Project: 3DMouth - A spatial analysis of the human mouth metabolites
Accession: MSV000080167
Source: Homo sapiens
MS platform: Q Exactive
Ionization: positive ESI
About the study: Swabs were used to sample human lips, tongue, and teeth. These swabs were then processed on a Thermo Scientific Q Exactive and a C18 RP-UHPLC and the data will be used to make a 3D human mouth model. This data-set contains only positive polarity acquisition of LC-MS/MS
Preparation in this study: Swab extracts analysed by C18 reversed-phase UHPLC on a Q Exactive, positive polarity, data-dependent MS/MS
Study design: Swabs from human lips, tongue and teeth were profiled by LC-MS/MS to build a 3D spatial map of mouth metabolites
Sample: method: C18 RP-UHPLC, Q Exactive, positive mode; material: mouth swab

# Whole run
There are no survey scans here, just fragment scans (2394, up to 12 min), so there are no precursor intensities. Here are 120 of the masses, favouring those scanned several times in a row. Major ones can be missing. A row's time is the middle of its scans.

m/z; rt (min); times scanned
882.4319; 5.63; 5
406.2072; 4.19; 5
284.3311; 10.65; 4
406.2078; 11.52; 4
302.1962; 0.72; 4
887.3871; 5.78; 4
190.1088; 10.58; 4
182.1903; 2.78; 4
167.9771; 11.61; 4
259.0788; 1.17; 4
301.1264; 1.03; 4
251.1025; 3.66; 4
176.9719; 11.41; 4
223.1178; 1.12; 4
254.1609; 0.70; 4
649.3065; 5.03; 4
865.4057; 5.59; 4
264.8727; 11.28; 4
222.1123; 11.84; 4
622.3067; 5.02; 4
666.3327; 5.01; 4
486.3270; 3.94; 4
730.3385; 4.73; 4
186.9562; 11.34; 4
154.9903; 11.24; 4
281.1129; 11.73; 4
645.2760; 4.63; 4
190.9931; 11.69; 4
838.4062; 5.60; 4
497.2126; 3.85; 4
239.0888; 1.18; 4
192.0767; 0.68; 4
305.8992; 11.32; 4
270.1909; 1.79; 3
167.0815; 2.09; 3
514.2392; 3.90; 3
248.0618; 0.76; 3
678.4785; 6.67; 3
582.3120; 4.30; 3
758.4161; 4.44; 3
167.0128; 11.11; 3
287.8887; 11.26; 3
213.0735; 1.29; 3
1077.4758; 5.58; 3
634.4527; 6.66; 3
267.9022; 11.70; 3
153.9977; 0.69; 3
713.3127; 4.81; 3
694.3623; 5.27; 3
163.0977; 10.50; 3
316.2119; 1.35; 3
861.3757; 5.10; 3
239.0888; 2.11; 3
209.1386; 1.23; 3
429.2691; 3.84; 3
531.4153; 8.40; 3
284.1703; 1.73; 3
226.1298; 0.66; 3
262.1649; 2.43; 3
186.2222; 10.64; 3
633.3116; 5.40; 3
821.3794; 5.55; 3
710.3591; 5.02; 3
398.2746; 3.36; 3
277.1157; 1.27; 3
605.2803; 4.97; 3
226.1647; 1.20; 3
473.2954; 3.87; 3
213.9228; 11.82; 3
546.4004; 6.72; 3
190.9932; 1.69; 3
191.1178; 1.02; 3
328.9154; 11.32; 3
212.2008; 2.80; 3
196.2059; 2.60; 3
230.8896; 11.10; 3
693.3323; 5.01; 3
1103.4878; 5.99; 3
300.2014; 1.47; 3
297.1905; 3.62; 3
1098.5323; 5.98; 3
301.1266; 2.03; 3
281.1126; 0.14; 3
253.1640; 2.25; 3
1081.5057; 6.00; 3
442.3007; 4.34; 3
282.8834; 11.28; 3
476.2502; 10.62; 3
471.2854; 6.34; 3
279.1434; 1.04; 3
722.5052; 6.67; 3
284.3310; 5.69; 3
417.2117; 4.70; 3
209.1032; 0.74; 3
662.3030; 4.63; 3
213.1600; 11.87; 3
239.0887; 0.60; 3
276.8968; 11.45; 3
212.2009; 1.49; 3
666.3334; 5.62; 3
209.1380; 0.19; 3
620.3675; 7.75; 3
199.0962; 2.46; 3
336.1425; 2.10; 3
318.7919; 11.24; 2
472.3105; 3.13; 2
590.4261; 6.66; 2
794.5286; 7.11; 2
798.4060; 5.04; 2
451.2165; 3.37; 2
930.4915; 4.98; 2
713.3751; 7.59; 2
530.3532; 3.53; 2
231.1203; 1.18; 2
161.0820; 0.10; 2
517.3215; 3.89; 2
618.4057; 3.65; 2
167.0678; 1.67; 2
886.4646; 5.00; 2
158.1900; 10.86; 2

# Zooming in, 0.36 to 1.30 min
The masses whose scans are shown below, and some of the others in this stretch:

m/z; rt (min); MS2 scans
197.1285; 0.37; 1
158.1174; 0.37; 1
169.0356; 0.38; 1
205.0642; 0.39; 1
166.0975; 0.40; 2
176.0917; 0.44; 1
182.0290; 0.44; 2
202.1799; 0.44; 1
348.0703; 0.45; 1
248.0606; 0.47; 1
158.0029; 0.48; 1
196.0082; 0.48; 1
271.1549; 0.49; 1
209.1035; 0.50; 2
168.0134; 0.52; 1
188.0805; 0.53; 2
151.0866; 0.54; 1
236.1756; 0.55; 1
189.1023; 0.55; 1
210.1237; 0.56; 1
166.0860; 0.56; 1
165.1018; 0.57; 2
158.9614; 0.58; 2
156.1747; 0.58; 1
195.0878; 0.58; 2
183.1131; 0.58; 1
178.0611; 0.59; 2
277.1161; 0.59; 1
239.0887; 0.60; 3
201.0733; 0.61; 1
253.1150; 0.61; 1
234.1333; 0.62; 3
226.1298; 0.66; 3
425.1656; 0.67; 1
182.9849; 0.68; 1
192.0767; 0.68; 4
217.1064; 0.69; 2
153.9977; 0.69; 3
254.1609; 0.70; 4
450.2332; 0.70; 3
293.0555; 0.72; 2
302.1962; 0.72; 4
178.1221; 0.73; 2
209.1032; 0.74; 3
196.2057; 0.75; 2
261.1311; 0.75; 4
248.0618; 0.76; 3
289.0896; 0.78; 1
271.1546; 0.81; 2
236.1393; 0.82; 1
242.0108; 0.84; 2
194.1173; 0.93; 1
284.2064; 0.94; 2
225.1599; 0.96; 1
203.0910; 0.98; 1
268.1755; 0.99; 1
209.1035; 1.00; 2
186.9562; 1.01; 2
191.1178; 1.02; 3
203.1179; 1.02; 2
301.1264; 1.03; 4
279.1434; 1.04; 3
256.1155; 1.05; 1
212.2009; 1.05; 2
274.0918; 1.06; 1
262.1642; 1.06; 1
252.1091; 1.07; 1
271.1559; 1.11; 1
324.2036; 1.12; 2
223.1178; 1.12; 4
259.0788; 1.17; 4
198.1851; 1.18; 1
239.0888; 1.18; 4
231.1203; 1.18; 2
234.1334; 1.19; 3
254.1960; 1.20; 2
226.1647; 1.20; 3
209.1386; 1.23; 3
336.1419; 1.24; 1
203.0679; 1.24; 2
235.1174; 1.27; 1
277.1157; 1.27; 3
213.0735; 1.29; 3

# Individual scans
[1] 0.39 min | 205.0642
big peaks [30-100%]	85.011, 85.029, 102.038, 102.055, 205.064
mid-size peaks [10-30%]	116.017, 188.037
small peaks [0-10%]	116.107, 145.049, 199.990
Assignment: Ion formula C7H13N2O3S+; adduct and structure open. Confidence 0.99. Class: Carboxylic acids and derivatives.
Fragment ions: 205.064: C7H13N2O3S+ (precursor); 188.037: C7H10NO3S+ (NH3 lost); 116.017: C4H6NOS+ (C3H7NO2 lost); 102.055: C4H8NO2+; 102.038: C4H8NS+; 85.029: C4H5O2+; 85.011: C4H5S+
Ranked candidates for C7H12N2O3S [M+H]+: 2-[(2-methyl-1,3-thiazolidine-4-carbonyl)amino]acetic acid, CC1NC(C(=O)NCC(=O)O)CS1, p=0.08; C=CSCC(N)C(=O)NCC(=O)O (in silico), p=0.04; something else, p=0.88

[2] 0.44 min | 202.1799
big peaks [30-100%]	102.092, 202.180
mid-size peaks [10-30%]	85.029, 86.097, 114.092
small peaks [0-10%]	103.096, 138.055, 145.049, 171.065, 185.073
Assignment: Ion formula C11H24NO2+; adduct and structure open. Confidence 1.00.
Fragment ions: 202.180: C11H24NO2+ (precursor); 114.092: C6H12NO+ (C5H12O lost); 102.092: C5H12NO+; 86.097: C5H12N+; 85.029: C4H5O2+
Ranked candidates for C11H23NO2 [M+H]+: 4-Hydroxy-1-(2-hydroxyethyl)-2,2,6,6-tetramethylpiperidine, CC1(C)CC(O)CC(C)(C)N1CCO, p=0.11; something else, p=0.89

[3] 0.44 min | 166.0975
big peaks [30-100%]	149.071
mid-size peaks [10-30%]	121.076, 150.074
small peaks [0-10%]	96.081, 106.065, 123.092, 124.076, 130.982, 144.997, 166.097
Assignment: Ion formula C8H12N3O+; adduct and structure open. Confidence 0.91.
Fragment ions: 166.097: C8H12N3O+ (precursor); 149.071: C8H9N2O+ (NH3 lost); 124.076: C7H10NO+ (CH2N2 lost); 121.076: C7H9N2+ (CH3NO lost)

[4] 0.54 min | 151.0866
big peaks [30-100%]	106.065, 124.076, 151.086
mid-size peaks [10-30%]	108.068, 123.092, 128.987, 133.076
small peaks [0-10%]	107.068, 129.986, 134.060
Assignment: Likely formula C8H10N2O ([M+H]+, ion C8H11N2O+). Confidence 0.94.
Fragment ions: 151.086: C8H11N2O+ (precursor); 134.060: C8H8NO+ (NH3 lost); 124.076: C7H10NO+ (HCN lost); 123.092: C7H11N2+ (CO lost); 106.065: C7H8N+ (CH3NO lost)

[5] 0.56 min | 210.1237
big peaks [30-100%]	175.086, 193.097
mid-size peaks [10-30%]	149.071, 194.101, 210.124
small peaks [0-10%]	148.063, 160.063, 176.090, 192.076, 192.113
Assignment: Likely formula C10H15N3O2 ([M+H]+, ion C10H16N3O2+). Confidence 0.99. Class: Benzene and substituted derivatives.
Fragment ions: 210.124: C10H16N3O2+ (precursor); 193.097: C10H13N2O2+ (NH3 lost); 192.113: C10H14N3O+ (H2O lost); 175.086: C10H11N2O+ (H2O + NH3 lost); 149.071: C8H9N2O+ (C2H7NO lost)

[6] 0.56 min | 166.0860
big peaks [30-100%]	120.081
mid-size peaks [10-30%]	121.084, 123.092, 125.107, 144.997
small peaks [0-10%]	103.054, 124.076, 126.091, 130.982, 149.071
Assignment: Best structure, with high confidence: Phenylalanine, NC(Cc1ccccc1)C(=O)O (C9H11NO2, [M+H]+). Confidence 0.92. Class: Carboxylic acids and derivatives.
Fragment ions: 124.076: C7H10NO+ (C2H2O lost); 120.081: C8H10N+ phenylalanine immonium
Ranked candidates for C9H11NO2 [M+H]+: Phenylalanine, NC(Cc1ccccc1)C(=O)O, p=0.92; something else, p=0.08

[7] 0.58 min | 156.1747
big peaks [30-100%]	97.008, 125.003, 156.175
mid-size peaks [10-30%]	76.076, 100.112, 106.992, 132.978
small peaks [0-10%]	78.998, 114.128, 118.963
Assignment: Ion formula C10H22N+; adduct and structure open. Much of the strong signal is not assigned to this ion.

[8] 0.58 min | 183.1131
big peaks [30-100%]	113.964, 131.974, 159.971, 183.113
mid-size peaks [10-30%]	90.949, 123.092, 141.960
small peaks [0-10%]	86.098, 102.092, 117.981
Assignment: Ion formula C9H15N2O2+; adduct and structure open. Another ion of the same compound would help confirm this. Much of the strong signal is not assigned to this ion.

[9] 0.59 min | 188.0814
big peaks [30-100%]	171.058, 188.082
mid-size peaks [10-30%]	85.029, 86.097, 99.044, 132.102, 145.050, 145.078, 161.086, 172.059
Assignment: Likely formula C10H9N3O ([M+H]+, ion C10H10N3O+). Confidence 0.77.
Fragment ions: 188.082: C10H10N3O+ (precursor); 171.058: C10H7N2O+ (NH3 lost); 145.078: C9H9N2+ (HNCO lost)

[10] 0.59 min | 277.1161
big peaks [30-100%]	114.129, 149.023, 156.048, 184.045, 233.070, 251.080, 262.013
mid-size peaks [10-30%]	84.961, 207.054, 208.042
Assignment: Likely calcium adduct ion: CaC11H25O3S+. Confidence 0.52.

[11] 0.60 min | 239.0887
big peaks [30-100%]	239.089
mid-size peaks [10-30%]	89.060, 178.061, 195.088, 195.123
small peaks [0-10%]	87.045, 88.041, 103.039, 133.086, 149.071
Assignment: [M+Na]+ of C10H16O5, probably Lactone G (AA-DEG), O=C1CCCCC(=O)OCCOCCO1. Another ion of the same compound would help confirm this. Confidence 0.71.
Fragment ions: 239.089: C10H16NaO5+ (precursor); 103.039: C4H7O3+; 89.060: C4H9O2+; 87.045: C4H7O2+

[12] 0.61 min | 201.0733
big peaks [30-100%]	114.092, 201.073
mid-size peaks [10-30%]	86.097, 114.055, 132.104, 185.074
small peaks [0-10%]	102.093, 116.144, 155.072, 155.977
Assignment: No formula scored well. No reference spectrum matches.

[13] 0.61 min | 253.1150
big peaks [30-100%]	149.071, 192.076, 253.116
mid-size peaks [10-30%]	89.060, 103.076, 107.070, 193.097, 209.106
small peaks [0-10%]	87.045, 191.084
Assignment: Tentative composition C12H17N2O4+. The call may need more than this one scan. Confidence 0.56.
Fragment ions: 193.097: C10H13N2O2+ (C2H4O2 lost); 191.084: C10H11N2O2+ (C2H6O2 lost); 149.071: C8H9N2O+; 107.070: C4H11O3+; 103.076: C5H11O2+; 89.060: C4H9O2+; 87.045: C4H7O2+
Ranked candidates for C12H16N2O4 [M+H]+: 3-ethyl-2,5-pyrazinedipropanoic acid, CCc1nc(CCC(=O)O)cnc1CCC(=O)O, p=0.23; Cc1nc(CCC(=O)O)c(C)nc1CCC(=O)O, p=0.06; something else, p=0.71

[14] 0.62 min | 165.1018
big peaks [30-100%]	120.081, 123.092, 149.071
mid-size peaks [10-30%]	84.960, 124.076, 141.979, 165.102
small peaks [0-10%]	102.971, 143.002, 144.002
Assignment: Likely formula C9H12N2O ([M+H]+, ion C9H13N2O+). Confidence 0.95.
Fragment ions: 165.102: C9H13N2O+ (precursor); 149.071: C8H9N2O+ (CH4 lost); 124.076: C7H10NO+ (C2H3N lost); 123.092: C7H11N2+ (C2H2O lost); 120.081: C8H10N+ (CH3NO lost)

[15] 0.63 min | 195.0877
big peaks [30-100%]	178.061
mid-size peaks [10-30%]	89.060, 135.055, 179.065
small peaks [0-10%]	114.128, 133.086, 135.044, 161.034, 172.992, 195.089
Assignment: Ion formula C8H11N4O2+; adduct and structure open. Confidence 1.00.
Fragment ions: 195.089: C8H11N4O2+ (precursor); 178.061: C8H8N3O2+ (NH3 lost); 135.055: C7H7N2O+ (CH4N2O lost)

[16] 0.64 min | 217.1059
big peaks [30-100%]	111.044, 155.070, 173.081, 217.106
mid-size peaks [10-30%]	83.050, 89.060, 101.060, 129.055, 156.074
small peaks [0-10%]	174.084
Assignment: Ion formula C10H17O5+; adduct and structure open. Confidence 0.99.
Fragment ions: 217.106: C10H17O5+ (precursor); 173.081: C8H13O4+ (C2H4O lost); 129.055: C6H9O3+ (C4H8O2 lost); 111.044: C6H7O2+; 101.060: C5H9O2+; 89.060: C4H9O2+; 83.050: C5H7O+

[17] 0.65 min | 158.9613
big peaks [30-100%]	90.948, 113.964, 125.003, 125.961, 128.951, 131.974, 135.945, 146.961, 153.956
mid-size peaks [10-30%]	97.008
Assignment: Reads as salt cluster ion. Confidence 0.80.

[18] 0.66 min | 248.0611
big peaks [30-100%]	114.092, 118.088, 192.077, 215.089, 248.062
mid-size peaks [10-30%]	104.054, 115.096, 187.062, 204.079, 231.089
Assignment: Fragments with one fitting formula: 118.088 C5H12NO2+. No formula scored well. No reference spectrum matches.

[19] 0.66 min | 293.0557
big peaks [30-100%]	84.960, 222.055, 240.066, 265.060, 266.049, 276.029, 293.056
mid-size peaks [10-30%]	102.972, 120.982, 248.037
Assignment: Likely iron adduct ion: FeC10H18N2O3Na+. Confidence 0.80.

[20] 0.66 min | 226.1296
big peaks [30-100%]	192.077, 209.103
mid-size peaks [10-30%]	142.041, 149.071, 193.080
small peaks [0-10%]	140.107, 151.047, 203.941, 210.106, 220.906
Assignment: Tentative composition C9H16N5O2+. Much of the strong signal is not assigned to this ion.

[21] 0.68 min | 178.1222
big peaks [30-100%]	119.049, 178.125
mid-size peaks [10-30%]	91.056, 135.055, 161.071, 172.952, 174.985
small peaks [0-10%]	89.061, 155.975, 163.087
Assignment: Tentative composition C11H16NO+. A better scan would help confirm this.

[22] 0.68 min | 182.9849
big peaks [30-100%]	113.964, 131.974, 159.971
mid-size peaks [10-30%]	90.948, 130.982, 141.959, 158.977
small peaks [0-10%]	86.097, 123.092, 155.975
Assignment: Reads as inorganic or metal-containing ion. Confidence 0.80.

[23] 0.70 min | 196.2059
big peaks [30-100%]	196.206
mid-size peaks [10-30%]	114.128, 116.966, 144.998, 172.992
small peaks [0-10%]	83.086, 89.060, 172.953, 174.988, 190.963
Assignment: Tentative composition C13H26N+. A better scan would help confirm this.

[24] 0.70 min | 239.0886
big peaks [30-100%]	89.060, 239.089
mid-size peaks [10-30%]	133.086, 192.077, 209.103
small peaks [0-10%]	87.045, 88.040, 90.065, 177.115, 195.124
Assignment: [M+Na]+ of C10H16O5; best candidate, uncertain: Lactone G (AA-DEG), O=C1CCCCC(=O)OCCOCCO1. Another ion of the same compound would help confirm this. Confidence 0.58.
Fragment ions: 239.089: C10H16NaO5+ (precursor); 89.060: C4H9O2+; 87.045: C4H7O2+

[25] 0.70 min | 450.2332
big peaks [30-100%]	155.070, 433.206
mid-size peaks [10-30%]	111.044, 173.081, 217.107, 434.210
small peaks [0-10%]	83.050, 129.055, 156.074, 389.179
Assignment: [M+NH4]+ of C20H32O10, probably 1,4,7,14,17,20-hexaoxacyclohexacosane-8,13,21,26-tetrone, O=C1CCCCC(=O)OCCOCCOC(=O)CCCCC(=O)OCCOCCO1. Confidence 0.74. Class: Carboxylic acids and derivatives.
Fragment ions: 433.206: C20H33O10+ (NH3 lost); 389.179: C18H29O9+ (C2H7NO lost); 217.107: C10H17O5+; 173.081: C8H13O4+; 129.055: C6H9O3+; 111.044: C6H7O2+
Ranked candidates for C20H32O10 [M+NH4]+: 1,4,7,14,17,20-hexaoxacyclohexacosane-8,13,21,26-tetrone, O=C1CCCCC(=O)OCCOCCOC(=O)CCCCC(=O)OCCOCCO1, p=0.74; something else, p=0.26

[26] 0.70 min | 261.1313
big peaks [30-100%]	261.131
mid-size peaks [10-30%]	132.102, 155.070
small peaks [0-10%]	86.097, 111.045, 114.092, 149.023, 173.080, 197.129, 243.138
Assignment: Fragments with one fitting formula: 86.097 C5H12N+. No formula scored well. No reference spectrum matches.

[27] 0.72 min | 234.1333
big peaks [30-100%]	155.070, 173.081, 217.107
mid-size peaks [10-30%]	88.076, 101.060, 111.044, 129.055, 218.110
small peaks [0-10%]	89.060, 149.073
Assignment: Ion formula C10H20NO5+; adduct and structure open. Confidence 1.00.
Fragment ions: 217.107: C10H17O5+ (NH3 lost); 173.081: C8H13O4+ (C2H7NO lost); 129.055: C6H9O3+; 111.044: C6H7O2+; 101.060: C5H9O2+; 89.060: C4H9O2+

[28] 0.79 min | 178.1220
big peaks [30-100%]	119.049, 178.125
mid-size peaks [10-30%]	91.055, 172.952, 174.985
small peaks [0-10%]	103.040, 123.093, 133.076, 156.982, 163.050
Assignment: Ion formula C11H16NO+; adduct and structure open. Confidence 1.00.
Fragment ions: 178.125: C11H16NO+ (precursor); 119.049: C8H7O+ (C3H9N lost); 91.055: C7H7+ (C4H9NO lost)

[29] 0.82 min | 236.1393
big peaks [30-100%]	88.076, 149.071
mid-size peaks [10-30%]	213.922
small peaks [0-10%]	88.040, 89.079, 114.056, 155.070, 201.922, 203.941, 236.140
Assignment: Likely formula C12H17N3O2 ([M+H]+, ion C12H18N3O2+). Confidence 0.95.
Fragment ions: 236.140: C12H18N3O2+ (precursor); 149.071: C8H9N2O+ (C4H9NO lost); 88.076: C4H10NO+; 88.040: C3H6NO2+
Ranked candidates for C12H17N3O2 [M+H]+: N-(3-amino-4-methylphenyl)morpholine-4-carboxamide, Cc1ccc(NC(=O)N2CCOCC2)cc1N, p=0.23; N-(5-amino-2-methylphenyl)morpholine-4-carboxamide, Cc1ccc(N)cc1NC(=O)N1CCOCC1, p=0.05; something else, p=0.72

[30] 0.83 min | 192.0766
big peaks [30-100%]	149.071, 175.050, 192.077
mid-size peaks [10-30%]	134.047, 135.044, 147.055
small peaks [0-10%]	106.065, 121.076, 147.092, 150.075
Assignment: Ion formula C9H10N3O2+; adduct and structure open. Confidence 1.00.
Fragment ions: 192.077: C9H10N3O2+ (precursor); 175.050: C9H7N2O2+ (NH3 lost); 149.071: C8H9N2O+ (HNCO lost); 147.055: C8H7N2O+ (CH3NO lost); 135.044: C8H7O2+ (CH3N3 lost); 121.076: C7H9N2+ (C2HNO2 lost); 106.065: C7H8N+ (C2H2N2O2 lost)

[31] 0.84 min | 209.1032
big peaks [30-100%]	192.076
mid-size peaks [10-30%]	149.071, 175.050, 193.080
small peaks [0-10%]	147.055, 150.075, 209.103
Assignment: Ion formula C9H13N4O2+; adduct and structure open. Confidence 1.00.
Fragment ions: 209.103: C9H13N4O2+ (precursor); 192.076: C9H10N3O2+ (NH3 lost); 149.071: C8H9N2O+ (CH4N2O lost)

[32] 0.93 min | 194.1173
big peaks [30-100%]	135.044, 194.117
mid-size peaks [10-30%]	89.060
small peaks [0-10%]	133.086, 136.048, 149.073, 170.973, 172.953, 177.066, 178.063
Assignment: Ion formula C11H16NO2+; adduct and structure open. Confidence 0.98.
Fragment ions: 194.117: C11H16NO2+ (precursor); 135.044: C8H7O2+ (C3H9N lost)

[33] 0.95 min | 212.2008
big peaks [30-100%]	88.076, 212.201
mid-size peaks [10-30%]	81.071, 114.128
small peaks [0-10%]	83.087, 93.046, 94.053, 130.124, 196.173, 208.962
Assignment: Ion formula C13H26NO+; adduct and structure open. Confidence 0.99.
Fragment ions: 212.201: C13H26NO+ (precursor); 130.124: C7H16NO+ (C6H10 lost); 114.128: C7H16N+ (C6H10O lost); 88.076: C4H10NO+; 83.087: C6H11+; 81.071: C6H9+

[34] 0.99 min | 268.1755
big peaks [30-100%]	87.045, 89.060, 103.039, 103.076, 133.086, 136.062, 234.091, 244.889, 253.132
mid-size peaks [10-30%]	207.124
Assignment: Ion formula C11H26NO6+; adduct and structure open. Confidence 0.97.
Fragment ions: 207.124: C9H19O5+ (C2H7NO lost); 103.076: C5H11O2+; 103.039: C4H7O3+; 89.060: C4H9O2+; 87.045: C4H7O2+

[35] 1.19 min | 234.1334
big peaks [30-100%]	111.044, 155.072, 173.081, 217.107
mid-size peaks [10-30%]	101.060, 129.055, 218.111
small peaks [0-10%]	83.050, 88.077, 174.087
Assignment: Ion formula C10H20NO5+; adduct and structure open. Confidence 1.00.
Fragment ions: 217.107: C10H17O5+ (NH3 lost); 173.081: C8H13O4+ (C2H7NO lost); 129.055: C6H9O3+; 111.044: C6H7O2+; 101.060: C5H9O2+; 83.050: C5H7O+

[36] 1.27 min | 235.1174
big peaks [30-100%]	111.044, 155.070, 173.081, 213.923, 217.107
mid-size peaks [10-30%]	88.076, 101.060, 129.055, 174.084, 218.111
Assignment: Likely formula C10H18O6 ([M+H]+, ion C10H19O6+). Confidence 0.98.
Fragment ions: 217.107: C10H17O5+ (H2O lost); 173.081: C8H13O4+ (C2H6O2 lost); 129.055: C6H9O3+; 111.044: C6H7O2+; 101.060: C5H9O2+
Ranked candidates for C10H18O6 [M+H]+: 6-[2-(2-hydroxyethoxy)ethoxy]-6-oxohexanoic acid, O=C(O)CCCCC(=O)OCCOCCO, p=0.10; bis(2-hydroxyethyl) hexanedioate, O=C(CCCCC(=O)OCCO)OCCO, p=0.06; something else, p=0.84

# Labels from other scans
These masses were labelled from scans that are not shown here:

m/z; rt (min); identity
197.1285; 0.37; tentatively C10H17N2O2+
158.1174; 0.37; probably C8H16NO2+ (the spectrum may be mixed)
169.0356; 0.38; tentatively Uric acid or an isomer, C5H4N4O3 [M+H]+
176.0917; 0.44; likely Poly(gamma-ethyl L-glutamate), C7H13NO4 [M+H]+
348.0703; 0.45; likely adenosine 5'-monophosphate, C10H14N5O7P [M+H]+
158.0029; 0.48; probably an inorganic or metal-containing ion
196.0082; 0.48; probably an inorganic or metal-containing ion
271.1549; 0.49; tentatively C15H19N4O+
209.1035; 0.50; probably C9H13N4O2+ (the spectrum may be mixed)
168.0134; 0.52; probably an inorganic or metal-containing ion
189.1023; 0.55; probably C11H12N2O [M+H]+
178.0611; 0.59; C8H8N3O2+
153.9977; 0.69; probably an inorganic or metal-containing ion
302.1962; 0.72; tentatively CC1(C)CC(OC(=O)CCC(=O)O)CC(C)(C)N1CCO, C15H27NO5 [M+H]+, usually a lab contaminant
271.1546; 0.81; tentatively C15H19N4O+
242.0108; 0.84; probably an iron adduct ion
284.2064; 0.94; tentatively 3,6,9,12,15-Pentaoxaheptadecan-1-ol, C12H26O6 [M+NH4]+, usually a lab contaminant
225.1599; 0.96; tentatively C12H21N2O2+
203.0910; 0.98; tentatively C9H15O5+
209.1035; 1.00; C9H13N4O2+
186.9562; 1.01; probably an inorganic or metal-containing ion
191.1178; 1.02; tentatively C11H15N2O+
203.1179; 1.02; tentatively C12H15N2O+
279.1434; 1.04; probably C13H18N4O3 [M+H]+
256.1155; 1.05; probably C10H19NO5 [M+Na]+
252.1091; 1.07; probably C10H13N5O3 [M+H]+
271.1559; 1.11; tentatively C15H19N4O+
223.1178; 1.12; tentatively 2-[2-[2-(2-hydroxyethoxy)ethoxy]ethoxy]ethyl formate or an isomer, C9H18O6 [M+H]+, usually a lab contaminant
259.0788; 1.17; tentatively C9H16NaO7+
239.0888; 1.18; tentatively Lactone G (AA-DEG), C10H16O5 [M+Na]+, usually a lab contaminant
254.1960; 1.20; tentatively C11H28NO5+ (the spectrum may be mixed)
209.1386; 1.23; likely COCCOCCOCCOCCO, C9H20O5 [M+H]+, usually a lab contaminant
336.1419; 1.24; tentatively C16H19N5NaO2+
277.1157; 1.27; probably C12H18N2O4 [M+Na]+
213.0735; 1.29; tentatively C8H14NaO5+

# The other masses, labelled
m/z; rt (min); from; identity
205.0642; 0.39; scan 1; C7H13N2O3S+
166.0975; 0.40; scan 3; C8H12N3O+
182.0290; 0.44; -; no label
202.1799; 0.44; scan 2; C11H24NO2+
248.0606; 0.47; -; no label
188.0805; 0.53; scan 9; probably C10H9N3O [M+H]+
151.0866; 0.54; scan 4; probably C8H10N2O [M+H]+
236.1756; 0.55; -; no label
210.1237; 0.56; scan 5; probably C10H15N3O2 [M+H]+
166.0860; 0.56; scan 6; Phenylalanine, C9H11NO2 [M+H]+
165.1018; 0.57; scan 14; probably C9H12N2O [M+H]+
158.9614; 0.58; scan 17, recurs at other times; probably a salt cluster ion (perhaps background, or a peak's tail)
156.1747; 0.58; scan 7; probably C10H22N+ (the spectrum may be mixed)
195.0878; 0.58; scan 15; C8H11N4O2+
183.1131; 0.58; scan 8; probably C9H15N2O2+ (the spectrum may be mixed)
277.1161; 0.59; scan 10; probably a calcium adduct ion
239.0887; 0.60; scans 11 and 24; likely Lactone G (AA-DEG), C10H16O5 [M+Na]+, usually a lab contaminant
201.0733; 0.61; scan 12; no label
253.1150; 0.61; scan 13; tentatively C12H17N2O4+
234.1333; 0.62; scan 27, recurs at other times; C10H20NO5+ (perhaps background, or a peak's tail)
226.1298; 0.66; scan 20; tentatively C9H16N5O2+ (the spectrum may be mixed)
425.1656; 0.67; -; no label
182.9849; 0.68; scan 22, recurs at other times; probably an inorganic or metal-containing ion (perhaps background, or a peak's tail)
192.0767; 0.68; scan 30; C9H10N3O2+
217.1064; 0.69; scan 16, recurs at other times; C10H17O5+ (perhaps background, or a peak's tail)
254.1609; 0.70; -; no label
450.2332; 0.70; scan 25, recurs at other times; likely 1,4,7,14,17,20-hexaoxacyclohexacosane-8,13,21,26-tetrone, C20H32O10 [M+NH4]+, usually a lab contaminant (perhaps background, or a peak's tail)
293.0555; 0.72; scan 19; probably an iron adduct ion
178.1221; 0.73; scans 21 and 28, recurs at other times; tentatively C11H16NO+ (perhaps background, or a peak's tail)
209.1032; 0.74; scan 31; C9H13N4O2+
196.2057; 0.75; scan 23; tentatively C13H26N+
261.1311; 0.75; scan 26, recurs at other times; no label (perhaps background, or a peak's tail)
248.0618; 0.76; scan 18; no label
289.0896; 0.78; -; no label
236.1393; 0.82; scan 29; probably C12H17N3O2 [M+H]+
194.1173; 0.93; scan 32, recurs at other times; C11H16NO2+ (perhaps background, or a peak's tail)
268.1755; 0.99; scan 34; C11H26NO6+
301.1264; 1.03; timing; probably [M+Na]+ of the molecule that gives 279.1434 (C13H18N4O3)
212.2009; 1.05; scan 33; C13H26NO+
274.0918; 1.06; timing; probably [M+Na]+ of the molecule that gives 252.1091 (C10H13N5O3)
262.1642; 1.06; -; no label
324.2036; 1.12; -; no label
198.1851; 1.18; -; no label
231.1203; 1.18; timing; probably [M+Na]+ of the molecule that gives 209.1386 (likely COCCOCCOCCOCCO), usually a lab contaminant
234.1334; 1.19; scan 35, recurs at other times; C10H20NO5+ (perhaps background, or a peak's tail)
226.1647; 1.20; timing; probably [M+NH4]+ of the molecule that gives 209.1386 (likely COCCOCCOCCOCCO), usually a lab contaminant
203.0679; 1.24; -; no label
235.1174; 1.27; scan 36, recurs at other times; probably C10H18O6 [M+H]+ (perhaps background, or a peak's tail)

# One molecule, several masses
- At 1.04 min, 2 masses probably come from one molecule, C13H18N4O3: 279.1434 [M+H]+ and 301.1264 [M+Na]+.
- At 1.07 min, 2 masses probably come from one molecule, C10H13N5O3: 252.1091 [M+H]+ and 274.0918 [M+Na]+.
- At 1.23 min, 3 masses probably come from one molecule, likely COCCOCCOCCOCCO (C9H20O5), usually a lab contaminant: 209.1386 [M+H]+, 231.1203 [M+Na]+ and 226.1647 [M+NH4]+.